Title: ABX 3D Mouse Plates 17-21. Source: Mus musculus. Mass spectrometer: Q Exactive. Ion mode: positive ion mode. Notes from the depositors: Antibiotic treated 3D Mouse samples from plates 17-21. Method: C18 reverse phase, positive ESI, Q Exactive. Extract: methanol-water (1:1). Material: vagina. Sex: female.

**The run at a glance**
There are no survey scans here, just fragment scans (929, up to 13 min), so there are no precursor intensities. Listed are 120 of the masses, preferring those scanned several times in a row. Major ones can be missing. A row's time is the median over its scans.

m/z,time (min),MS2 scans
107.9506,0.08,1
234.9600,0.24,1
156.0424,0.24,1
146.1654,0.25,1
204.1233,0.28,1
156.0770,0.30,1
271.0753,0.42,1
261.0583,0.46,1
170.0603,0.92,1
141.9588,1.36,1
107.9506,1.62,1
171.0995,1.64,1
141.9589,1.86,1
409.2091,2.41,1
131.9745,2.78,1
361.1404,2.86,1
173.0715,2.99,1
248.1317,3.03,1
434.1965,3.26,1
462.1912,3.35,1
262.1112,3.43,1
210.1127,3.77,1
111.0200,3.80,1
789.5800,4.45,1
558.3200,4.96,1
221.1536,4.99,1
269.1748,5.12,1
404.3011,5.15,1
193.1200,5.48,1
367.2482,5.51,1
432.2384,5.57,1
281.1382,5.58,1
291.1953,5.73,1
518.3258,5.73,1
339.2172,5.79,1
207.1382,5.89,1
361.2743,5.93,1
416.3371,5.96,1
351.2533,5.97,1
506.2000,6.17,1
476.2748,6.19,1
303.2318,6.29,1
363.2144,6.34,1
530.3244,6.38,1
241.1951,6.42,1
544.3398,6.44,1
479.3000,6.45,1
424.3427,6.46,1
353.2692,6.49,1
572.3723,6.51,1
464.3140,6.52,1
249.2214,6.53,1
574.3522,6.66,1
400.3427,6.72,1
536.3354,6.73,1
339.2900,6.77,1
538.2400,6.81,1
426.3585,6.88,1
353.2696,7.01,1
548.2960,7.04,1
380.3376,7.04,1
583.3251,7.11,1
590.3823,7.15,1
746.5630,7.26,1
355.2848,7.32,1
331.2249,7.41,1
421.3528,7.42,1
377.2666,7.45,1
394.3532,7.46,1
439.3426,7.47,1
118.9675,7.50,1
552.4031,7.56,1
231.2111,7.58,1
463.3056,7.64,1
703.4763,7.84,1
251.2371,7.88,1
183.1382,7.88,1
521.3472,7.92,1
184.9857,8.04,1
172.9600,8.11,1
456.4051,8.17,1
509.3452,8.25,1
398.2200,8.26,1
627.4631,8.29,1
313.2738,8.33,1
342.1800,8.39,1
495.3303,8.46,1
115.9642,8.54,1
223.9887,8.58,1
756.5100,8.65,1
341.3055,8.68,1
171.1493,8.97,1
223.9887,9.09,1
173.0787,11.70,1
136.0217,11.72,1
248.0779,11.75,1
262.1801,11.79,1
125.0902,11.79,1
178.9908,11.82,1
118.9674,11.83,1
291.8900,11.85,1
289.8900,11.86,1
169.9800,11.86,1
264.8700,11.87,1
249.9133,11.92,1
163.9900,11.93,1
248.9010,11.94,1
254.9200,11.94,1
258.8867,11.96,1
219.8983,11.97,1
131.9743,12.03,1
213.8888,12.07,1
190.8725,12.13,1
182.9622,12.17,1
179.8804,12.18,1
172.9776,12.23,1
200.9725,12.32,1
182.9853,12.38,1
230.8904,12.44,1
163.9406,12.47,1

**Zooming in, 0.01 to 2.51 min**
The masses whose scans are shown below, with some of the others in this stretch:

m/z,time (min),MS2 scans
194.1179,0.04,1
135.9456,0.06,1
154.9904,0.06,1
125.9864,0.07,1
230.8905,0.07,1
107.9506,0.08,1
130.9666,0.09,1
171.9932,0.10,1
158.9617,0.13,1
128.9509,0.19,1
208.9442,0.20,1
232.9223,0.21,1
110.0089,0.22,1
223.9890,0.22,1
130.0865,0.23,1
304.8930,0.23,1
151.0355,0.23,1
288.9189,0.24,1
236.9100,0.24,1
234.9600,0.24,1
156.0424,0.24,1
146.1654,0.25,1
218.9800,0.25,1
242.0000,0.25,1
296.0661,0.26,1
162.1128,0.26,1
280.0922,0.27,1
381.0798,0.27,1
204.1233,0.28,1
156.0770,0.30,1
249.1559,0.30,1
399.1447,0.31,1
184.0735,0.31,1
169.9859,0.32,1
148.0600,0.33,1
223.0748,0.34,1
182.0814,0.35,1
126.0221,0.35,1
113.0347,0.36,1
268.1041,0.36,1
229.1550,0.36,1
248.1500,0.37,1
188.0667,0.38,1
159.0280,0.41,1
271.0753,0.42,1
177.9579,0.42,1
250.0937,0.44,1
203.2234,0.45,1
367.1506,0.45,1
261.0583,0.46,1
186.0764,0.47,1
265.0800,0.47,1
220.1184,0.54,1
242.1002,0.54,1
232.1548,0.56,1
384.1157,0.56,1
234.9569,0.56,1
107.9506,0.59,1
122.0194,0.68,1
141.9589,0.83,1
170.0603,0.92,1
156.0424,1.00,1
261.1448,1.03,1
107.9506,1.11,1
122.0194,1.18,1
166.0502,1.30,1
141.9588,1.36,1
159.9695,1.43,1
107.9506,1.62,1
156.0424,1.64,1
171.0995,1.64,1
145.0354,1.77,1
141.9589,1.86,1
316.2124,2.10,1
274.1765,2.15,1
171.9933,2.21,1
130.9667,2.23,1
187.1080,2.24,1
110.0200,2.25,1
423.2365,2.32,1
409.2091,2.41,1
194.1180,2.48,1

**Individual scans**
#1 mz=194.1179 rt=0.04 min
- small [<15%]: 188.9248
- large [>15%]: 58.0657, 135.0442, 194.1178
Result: Tentatively (4-carboxyphenyl)methyl-trimethylazanium, C[N+](C)(C)Cc1ccc(C(=O)O)cc1 (C11H16NO2, [M]+).
Candidates for C11H16NO2 [M]+, with the chance of each: (4-carboxyphenyl)methyl-trimethylazanium, C[N+](C)(C)Cc1ccc(C(=O)O)cc1 (0.57); (3-carboxyphenyl)methyl-trimethylazanium, C[N+](C)(C)Cc1cccc(C(=O)O)c1 (0.06); none of these (0.37)
Peaks: 58.0657 C3H8N+ (C8H8O2 lost); 135.0442 C8H7O2+ (C3H9N lost); 194.1178 C11H16NO2+ precursor

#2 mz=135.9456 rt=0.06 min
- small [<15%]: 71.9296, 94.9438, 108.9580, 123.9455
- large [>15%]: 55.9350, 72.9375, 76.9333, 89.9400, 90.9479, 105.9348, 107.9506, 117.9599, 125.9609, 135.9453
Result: Reads as inorganic or metal-containing ion.

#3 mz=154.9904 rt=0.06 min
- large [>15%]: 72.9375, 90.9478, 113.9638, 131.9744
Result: Reads as inorganic or metal-containing ion.

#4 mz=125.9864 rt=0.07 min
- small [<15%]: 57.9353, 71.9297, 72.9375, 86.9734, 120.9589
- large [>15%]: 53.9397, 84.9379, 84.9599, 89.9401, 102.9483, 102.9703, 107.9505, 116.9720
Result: Reads as inorganic or metal-containing ion.

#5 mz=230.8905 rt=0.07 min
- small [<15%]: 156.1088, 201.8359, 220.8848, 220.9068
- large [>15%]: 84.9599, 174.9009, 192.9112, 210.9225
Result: Reads as inorganic or metal-containing ion.

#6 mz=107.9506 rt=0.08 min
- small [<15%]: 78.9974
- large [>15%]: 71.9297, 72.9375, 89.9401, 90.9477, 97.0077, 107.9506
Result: Reads as inorganic or metal-containing ion.

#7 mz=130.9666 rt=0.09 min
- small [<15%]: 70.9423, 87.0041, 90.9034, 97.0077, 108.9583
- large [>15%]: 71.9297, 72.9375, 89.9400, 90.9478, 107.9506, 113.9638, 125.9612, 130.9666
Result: Reads as inorganic or metal-containing ion.

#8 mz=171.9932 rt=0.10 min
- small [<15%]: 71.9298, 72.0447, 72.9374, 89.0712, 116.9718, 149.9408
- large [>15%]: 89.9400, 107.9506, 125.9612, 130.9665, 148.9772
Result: Reads as inorganic or metal-containing ion.

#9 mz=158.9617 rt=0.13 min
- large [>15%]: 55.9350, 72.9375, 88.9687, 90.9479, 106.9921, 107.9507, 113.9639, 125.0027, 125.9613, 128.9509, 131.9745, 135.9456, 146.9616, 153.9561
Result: Reads as salt cluster ion.

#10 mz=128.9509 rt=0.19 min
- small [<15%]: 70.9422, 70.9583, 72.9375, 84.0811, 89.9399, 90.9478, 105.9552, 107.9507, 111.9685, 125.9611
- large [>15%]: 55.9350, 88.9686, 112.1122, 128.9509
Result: Reads as inorganic or metal-containing ion.

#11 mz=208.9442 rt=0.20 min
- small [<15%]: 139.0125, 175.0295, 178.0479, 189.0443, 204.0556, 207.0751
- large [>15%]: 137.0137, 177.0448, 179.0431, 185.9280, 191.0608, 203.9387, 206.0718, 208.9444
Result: Reads as inorganic or metal-containing ion. This scan alone may not settle the call.

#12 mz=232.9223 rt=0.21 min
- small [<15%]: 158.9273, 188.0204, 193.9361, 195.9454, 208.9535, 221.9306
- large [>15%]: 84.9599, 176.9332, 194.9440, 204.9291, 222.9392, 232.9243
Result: Reads as inorganic or metal-containing ion.

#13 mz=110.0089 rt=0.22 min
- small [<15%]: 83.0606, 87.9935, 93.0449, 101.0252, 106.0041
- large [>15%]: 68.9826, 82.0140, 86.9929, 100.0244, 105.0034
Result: Probably not a sample metabolite as such: magnesium adduct ion, MgC3H4NO2+.

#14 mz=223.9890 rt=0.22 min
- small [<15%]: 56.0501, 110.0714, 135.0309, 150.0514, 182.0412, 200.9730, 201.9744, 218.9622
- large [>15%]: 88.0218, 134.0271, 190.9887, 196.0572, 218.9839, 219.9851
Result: Reads as inorganic or metal-containing ion. This scan alone may not settle the call.

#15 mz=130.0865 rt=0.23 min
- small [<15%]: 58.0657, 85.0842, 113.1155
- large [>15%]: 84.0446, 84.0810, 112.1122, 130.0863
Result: Tentatively Pipecolic acid, O=C(O)C1CCCCN1 (C6H11NO2, [M+H]+). Likely class: Carboxylic acids and derivatives.
Candidates for C6H11NO2 [M+H]+, with the chance of each: Pipecolic acid, O=C(O)C1CCCCN1 (0.67); none of these (0.33)
Peaks: 58.0657 C3H8N+ (C3H4O2 lost); 84.0446 C4H6NO+ (C2H6O lost); 84.0810 C5H10N+ (CH2O2 lost); 130.0863 C6H12NO2+ precursor

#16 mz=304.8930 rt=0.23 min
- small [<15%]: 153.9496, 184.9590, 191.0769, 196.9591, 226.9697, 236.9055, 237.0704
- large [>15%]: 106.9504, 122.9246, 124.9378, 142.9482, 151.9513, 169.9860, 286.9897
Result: Reads as inorganic or metal-containing ion.

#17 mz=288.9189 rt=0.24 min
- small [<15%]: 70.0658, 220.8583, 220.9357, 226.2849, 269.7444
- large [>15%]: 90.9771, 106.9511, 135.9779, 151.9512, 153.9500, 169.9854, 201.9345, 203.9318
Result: Reads as inorganic or metal-containing ion.

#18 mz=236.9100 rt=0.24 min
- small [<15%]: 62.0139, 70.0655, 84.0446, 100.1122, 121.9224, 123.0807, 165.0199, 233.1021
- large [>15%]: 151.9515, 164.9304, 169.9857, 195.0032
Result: No formula scored well. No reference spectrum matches.

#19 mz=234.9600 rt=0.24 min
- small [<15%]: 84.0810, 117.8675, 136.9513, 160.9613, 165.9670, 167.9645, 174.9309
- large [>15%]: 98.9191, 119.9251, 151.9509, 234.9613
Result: Reads as inorganic or metal-containing ion.

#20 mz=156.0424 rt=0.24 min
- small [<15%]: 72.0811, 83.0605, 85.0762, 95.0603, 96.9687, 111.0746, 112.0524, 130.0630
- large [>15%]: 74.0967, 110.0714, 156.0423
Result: Reads as inorganic or metal-containing ion. This scan alone may not settle the call.

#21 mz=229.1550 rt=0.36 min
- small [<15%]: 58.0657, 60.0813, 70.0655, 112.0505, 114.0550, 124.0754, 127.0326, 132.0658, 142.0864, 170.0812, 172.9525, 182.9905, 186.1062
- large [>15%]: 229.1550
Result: The ion is C11H21N2O3+. Likely class: Carboxylic acids and derivatives.
Peaks: 58.0657 C3H8N+ (C8H13NO3 lost); 60.0813 C3H10N+ (C8H11NO3 lost); 70.0655 C4H8N+ (C7H13NO3 lost); 114.0550 C5H8NO2+ (C6H13NO lost); 124.0754 C7H10NO+ (C4H11NO2 lost); 132.0658 C5H10NO3+ (C6H11N lost); 142.0864 C7H12NO2+ (C4H9NO lost); 170.0812 C8H12NO3+ (C3H9N lost); 229.1550 C11H21N2O3+ precursor

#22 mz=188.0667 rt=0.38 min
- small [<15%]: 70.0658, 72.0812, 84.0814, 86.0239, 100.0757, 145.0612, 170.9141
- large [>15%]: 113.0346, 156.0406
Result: C6H10N3O4+; most likely C6H9N3O4 as [M+H]+. No structure assigned.
Candidates for C6H9N3O4 [M+H]+, with the chance of each: COCCn1c(=O)[nH]c(=O)[nH]c1=O (in silico) (0.17); none of these (0.83)
Peaks: 72.0812 C4H10N+ (C2N2O4 lost); 86.0239 C3H4NO2+ (C3H6N2O2 lost); 100.0757 C5H10NO+ (CN2O3 lost); 113.0346 C4H5N2O2+ (C2H5NO2 lost); 145.0612 C5H9N2O3+ (HNCO lost); 156.0406 C5H6N3O3+ (CH4O lost)

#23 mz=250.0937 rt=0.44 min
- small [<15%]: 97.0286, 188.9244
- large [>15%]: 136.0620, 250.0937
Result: The ion is C10H12N5O3+.
Peaks: 97.0286 C5H5O2+ (C5H7N5O lost); 136.0620 C5H6N5+ (C5H6O3 lost); 250.0937 C10H12N5O3+ precursor

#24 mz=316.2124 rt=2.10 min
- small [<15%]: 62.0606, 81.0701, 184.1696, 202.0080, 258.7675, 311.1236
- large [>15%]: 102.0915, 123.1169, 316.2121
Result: C16H30NO5+; most likely C16H29NO5 as [M+H]+. No structure assigned. Likely class: Fatty Acyls.
Candidates for C16H29NO5 [M+H]+, with the chance of each: COC(=O)CCC(=O)OCCN1C(C)(C)CC(O)CC1(C)C (0.11); CC1(C)CC(OC(=O)CCCC(=O)O)CC(C)(C)N1CCO (in silico) (0.03); COC(=O)CCC(=O)OC1CC(C)(C)N(CCO)C(C)(C)C1 (in silico) (0.03); none of these (0.83)
Peaks: 62.0606 C2H8NO+; 81.0701 C6H9+; 102.0915 C5H12NO+; 123.1169 C9H15+ (C7H15NO5 lost); 184.1696 C11H22NO+ (C5H8O4 lost); 316.2121 C16H30NO5+ precursor

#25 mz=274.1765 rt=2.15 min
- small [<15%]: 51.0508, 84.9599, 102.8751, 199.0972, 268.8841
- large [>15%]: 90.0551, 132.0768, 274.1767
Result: Candidate ion formulas, none certain: C12H24N3O4+ 0.51. If right, neutral C12H23N3O4, [M+H]+. If C12H24N3O4+: fragments: 199.0972 C10H15O4+, 132.0768 C4H10N3O2+, 90.0551 C3H8NO2+. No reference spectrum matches.

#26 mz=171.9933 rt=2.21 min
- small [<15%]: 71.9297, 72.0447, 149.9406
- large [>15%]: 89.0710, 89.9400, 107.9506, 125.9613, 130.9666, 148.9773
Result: Reads as inorganic or metal-containing ion.

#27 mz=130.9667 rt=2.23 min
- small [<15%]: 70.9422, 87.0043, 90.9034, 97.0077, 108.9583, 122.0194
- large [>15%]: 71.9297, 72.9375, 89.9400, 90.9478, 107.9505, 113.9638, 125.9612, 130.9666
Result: Reads as inorganic or metal-containing ion.

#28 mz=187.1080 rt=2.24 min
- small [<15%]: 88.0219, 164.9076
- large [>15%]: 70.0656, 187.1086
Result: C8H15N2O3+; most likely C8H14N2O3 as [M+H]+. No structure assigned. Likely class: Carboxylic acids and derivatives.
Candidates for C8H14N2O3 [M+H]+, with the chance of each: H-pro-ala-oh, CC(NC(=O)C1CCCN1)C(=O)O (0.41); none of these (0.59)
Peaks: 70.0656 C4H8N+ (C4H7NO3 lost); 187.1086 C8H15N2O3+ precursor

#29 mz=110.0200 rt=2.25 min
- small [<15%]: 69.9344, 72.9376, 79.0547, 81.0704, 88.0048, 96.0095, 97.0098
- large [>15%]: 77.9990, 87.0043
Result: No formula scored well. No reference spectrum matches.

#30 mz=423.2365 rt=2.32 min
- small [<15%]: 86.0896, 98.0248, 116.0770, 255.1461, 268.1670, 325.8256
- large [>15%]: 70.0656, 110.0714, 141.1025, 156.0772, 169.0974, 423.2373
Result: C19H31N6O5+; most likely C19H30N6O5 as [M+H]+. No structure assigned. Likely class: Polypeptides.
Candidates for C19H30N6O5 [M+H]+, with the chance of each: CC(NC(=O)C1CCCN1)C(=O)NC(C(=O)NC(Cc1cnc[nH]1)C(=O)O)C(C)C (in silico) (0.13); CC(N)C(=O)N1CCCC1C(=O)NC(C(=O)NC(Cc1cnc[nH]1)C(=O)O)C(C)C (in silico) (0.08); none of these (0.79)
Peaks: 70.0656 C4H8N+; 110.0714 C5H8N3+; 141.1025 C7H13N2O+; 156.0772 C6H10N3O2+; 169.0974 C8H13N2O2+; 255.1461 C11H19N4O3+ (C8H12N2O2 lost); 268.1670 C13H22N3O3+ (C6H9N3O2 lost); 423.2373 C19H31N6O5+ precursor

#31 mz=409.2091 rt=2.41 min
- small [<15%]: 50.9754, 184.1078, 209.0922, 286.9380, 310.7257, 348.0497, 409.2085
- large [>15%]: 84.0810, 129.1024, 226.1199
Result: [M+H]+ of C19H28N4O6; probably Asp-Lys-Phe, NCCCCC(NC(=O)C(N)CC(=O)O)C(=O)NC(Cc1ccccc1)C(=O)O or a near isomer. Likely class: Polypeptides.
Peaks: 84.0810 C5H10N+; 129.1024 C6H13N2O+; 184.1078 C8H14N3O2+; 209.0922 C10H13N2O3+; 409.2085 C19H29N4O6+ precursor

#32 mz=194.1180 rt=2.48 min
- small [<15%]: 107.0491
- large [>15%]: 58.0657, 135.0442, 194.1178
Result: Tentatively (4-carboxyphenyl)methyl-trimethylazanium, C[N+](C)(C)Cc1ccc(C(=O)O)cc1 (C11H16NO2, [M]+).
Candidates for C11H16NO2 [M]+, with the chance of each: (4-carboxyphenyl)methyl-trimethylazanium, C[N+](C)(C)Cc1ccc(C(=O)O)cc1 (0.58); (3-carboxyphenyl)methyl-trimethylazanium, C[N+](C)(C)Cc1cccc(C(=O)O)c1 (0.06); none of these (0.36)
Peaks: 58.0657 C3H8N+ (C8H8O2 lost); 107.0491 C7H7O+ (C4H9NO lost); 135.0442 C8H7O2+ (C3H9N lost); 194.1178 C11H16NO2+ precursor

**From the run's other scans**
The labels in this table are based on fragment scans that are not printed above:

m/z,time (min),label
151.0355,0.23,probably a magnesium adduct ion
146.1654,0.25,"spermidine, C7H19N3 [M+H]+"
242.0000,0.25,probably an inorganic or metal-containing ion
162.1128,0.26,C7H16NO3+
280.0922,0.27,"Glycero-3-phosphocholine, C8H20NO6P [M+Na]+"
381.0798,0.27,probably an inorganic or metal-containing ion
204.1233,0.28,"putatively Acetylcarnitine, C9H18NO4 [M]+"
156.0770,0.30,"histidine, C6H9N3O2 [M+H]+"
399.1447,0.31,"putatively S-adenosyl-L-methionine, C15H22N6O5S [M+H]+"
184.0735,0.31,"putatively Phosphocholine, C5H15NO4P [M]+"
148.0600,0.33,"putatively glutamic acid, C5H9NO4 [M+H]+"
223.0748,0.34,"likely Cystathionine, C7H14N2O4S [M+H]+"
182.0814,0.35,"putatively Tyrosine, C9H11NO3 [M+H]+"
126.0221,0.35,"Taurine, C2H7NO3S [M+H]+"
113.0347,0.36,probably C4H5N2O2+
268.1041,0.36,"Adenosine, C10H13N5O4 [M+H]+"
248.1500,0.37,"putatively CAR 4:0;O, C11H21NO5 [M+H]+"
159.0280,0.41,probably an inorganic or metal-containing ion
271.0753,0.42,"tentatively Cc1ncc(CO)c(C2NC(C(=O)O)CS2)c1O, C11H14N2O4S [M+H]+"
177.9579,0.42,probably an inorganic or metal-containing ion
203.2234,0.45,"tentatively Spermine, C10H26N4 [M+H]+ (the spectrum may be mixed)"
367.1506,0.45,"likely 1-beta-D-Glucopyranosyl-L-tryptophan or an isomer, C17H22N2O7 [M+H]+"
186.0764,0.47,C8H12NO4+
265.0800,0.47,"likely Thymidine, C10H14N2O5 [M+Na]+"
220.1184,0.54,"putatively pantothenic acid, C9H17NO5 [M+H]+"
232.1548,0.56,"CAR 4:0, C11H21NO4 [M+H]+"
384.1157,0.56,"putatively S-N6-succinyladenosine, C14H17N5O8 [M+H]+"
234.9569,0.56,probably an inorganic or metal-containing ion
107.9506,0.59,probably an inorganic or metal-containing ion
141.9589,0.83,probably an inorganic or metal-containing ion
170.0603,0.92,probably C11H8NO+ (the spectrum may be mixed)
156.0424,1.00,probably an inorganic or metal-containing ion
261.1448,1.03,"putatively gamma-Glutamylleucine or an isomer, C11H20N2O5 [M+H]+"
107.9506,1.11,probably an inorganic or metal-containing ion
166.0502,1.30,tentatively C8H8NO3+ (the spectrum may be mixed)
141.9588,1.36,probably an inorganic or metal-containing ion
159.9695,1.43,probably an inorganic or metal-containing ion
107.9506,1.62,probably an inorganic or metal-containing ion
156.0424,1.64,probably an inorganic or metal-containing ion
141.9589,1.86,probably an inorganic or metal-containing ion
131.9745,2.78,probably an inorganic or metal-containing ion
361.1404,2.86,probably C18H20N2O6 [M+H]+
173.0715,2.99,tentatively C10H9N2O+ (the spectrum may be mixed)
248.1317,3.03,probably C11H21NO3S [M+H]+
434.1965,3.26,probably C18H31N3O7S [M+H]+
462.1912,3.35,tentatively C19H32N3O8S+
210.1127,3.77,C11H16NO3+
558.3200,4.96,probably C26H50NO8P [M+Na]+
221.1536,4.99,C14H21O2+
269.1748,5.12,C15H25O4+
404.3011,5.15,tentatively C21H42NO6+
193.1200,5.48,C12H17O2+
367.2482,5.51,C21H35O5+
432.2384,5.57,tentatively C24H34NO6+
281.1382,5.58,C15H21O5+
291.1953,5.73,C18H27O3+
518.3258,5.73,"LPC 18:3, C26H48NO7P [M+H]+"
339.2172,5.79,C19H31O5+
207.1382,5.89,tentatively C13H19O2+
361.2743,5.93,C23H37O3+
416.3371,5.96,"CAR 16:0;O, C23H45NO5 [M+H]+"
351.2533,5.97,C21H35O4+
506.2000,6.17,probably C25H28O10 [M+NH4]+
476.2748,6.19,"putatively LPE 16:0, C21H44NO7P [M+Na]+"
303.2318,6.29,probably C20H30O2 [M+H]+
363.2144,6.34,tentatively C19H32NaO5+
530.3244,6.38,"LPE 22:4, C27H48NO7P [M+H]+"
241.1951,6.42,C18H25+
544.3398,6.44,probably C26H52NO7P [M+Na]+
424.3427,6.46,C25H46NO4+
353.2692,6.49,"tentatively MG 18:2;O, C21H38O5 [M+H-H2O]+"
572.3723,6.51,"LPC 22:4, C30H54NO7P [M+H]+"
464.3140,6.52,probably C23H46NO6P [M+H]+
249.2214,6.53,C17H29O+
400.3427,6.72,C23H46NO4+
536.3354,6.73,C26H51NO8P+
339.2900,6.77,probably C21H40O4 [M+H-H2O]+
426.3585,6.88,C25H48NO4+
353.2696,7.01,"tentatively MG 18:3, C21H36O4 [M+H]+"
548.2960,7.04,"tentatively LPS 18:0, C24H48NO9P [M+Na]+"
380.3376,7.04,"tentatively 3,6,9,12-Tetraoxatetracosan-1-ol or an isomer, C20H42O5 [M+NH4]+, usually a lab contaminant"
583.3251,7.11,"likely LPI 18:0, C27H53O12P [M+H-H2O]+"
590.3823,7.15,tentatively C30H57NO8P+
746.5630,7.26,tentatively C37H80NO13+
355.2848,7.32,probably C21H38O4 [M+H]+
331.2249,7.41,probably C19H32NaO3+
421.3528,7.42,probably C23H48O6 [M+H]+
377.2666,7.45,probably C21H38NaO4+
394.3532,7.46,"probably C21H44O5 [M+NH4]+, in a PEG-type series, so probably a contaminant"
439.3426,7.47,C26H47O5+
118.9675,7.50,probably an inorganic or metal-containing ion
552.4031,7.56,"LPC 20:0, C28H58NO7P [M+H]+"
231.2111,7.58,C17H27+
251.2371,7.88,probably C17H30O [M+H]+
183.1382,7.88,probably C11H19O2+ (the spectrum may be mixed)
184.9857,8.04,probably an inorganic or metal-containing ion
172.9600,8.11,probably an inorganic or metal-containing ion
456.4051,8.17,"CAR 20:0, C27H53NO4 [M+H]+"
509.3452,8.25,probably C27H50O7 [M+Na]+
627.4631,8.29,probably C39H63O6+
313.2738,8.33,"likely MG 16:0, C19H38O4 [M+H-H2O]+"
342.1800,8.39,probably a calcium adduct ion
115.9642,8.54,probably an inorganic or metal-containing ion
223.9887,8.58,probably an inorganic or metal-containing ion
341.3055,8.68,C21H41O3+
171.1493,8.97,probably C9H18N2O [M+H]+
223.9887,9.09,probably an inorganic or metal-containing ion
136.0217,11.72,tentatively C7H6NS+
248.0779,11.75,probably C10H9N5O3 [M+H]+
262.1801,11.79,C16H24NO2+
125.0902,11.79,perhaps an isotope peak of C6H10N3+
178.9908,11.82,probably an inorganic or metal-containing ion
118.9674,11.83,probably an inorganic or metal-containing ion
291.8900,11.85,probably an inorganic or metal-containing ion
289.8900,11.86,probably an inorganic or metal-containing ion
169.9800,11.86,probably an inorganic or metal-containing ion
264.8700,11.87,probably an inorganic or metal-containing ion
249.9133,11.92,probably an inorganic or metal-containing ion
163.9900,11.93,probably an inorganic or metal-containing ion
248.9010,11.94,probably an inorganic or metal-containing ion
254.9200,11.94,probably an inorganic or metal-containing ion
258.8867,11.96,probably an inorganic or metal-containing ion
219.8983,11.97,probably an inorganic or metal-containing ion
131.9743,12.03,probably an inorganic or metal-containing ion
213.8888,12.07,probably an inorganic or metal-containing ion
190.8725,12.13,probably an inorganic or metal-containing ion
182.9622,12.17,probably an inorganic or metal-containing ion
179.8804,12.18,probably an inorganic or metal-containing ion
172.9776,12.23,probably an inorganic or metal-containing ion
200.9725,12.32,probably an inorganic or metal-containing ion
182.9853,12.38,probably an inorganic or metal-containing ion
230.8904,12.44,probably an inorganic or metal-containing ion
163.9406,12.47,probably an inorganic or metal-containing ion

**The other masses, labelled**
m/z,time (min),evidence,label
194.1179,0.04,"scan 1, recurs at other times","tentatively (4-carboxyphenyl)methyl-trimethylazanium, C11H16NO2 [M]+, usually a lab contaminant (perhaps background, or a peak's tail)"
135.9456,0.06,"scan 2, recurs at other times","probably an inorganic or metal-containing ion (perhaps background, or a peak's tail)"
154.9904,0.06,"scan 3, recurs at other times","probably an inorganic or metal-containing ion (perhaps background, or a peak's tail)"
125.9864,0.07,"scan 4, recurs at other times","probably an inorganic or metal-containing ion (perhaps background, or a peak's tail)"
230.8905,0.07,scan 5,probably an inorganic or metal-containing ion
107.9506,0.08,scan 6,probably an inorganic or metal-containing ion
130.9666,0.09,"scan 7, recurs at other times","probably an inorganic or metal-containing ion (perhaps background, or a peak's tail)"
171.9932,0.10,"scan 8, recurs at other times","probably an inorganic or metal-containing ion (perhaps background, or a peak's tail)"
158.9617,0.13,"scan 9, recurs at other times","probably a salt cluster ion (perhaps background, or a peak's tail)"
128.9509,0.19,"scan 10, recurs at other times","probably an inorganic or metal-containing ion (perhaps background, or a peak's tail)"
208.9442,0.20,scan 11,probably an inorganic or metal-containing ion
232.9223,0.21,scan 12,probably an inorganic or metal-containing ion
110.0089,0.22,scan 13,probably a magnesium adduct ion
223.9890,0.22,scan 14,probably an inorganic or metal-containing ion
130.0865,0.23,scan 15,"tentatively Pipecolic acid, C6H11NO2 [M+H]+"
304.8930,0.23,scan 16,probably an inorganic or metal-containing ion
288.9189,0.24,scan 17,probably an inorganic or metal-containing ion
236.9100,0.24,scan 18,unknown
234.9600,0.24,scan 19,probably an inorganic or metal-containing ion
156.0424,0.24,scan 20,probably an inorganic or metal-containing ion
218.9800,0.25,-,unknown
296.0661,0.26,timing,probably [M+K]+ of the molecule that gives 280.0922 (Glycero-3-phosphocholine)
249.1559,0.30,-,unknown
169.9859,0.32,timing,probably [M+2Na-H]+ of the molecule that gives 126.0221 (Taurine)
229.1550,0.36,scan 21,C11H21N2O3+
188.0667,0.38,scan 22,probably C6H9N3O4 [M+H]+
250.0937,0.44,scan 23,C10H12N5O3+
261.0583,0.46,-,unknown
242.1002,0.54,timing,probably [M+Na]+ of the molecule that gives 220.1184 (putatively pantothenic acid)
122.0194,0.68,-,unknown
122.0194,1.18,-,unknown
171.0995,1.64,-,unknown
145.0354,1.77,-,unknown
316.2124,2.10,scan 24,probably C16H29NO5 [M+H]+
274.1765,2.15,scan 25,unknown
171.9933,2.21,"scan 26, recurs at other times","probably an inorganic or metal-containing ion (perhaps background, or a peak's tail)"
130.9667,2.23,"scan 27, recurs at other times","probably an inorganic or metal-containing ion (perhaps background, or a peak's tail)"
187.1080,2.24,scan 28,probably C8H14N2O3 [M+H]+
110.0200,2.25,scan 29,unknown
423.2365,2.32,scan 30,probably C19H30N6O5 [M+H]+
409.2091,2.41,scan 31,"likely Asp-Lys-Phe or an isomer, C19H28N4O6 [M+H]+"
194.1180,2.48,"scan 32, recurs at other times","tentatively (4-carboxyphenyl)methyl-trimethylazanium, C11H16NO2 [M]+, usually a lab contaminant (perhaps background, or a peak's tail)"
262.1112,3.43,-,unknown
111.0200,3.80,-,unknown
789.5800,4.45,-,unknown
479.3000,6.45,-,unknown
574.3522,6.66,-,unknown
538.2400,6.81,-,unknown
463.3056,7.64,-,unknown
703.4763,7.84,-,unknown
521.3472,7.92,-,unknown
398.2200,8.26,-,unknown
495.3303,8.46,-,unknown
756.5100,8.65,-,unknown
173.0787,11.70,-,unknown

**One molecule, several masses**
- At 0.27 min, 2 masses probably come from one molecule, Glycero-3-phosphocholine (C8H20NO6P): 280.0922 [M+Na]+ and 296.0661 [M+K]+.
- At 0.35 min, 2 masses probably come from one molecule, Taurine (C2H7NO3S): 126.0221 [M+H]+ and 169.9859 [M+2Na-H]+.
- At 0.54 min, 2 masses probably come from one molecule, putatively pantothenic acid (C9H17NO5): 220.1184 [M+H]+ and 242.1002 [M+Na]+.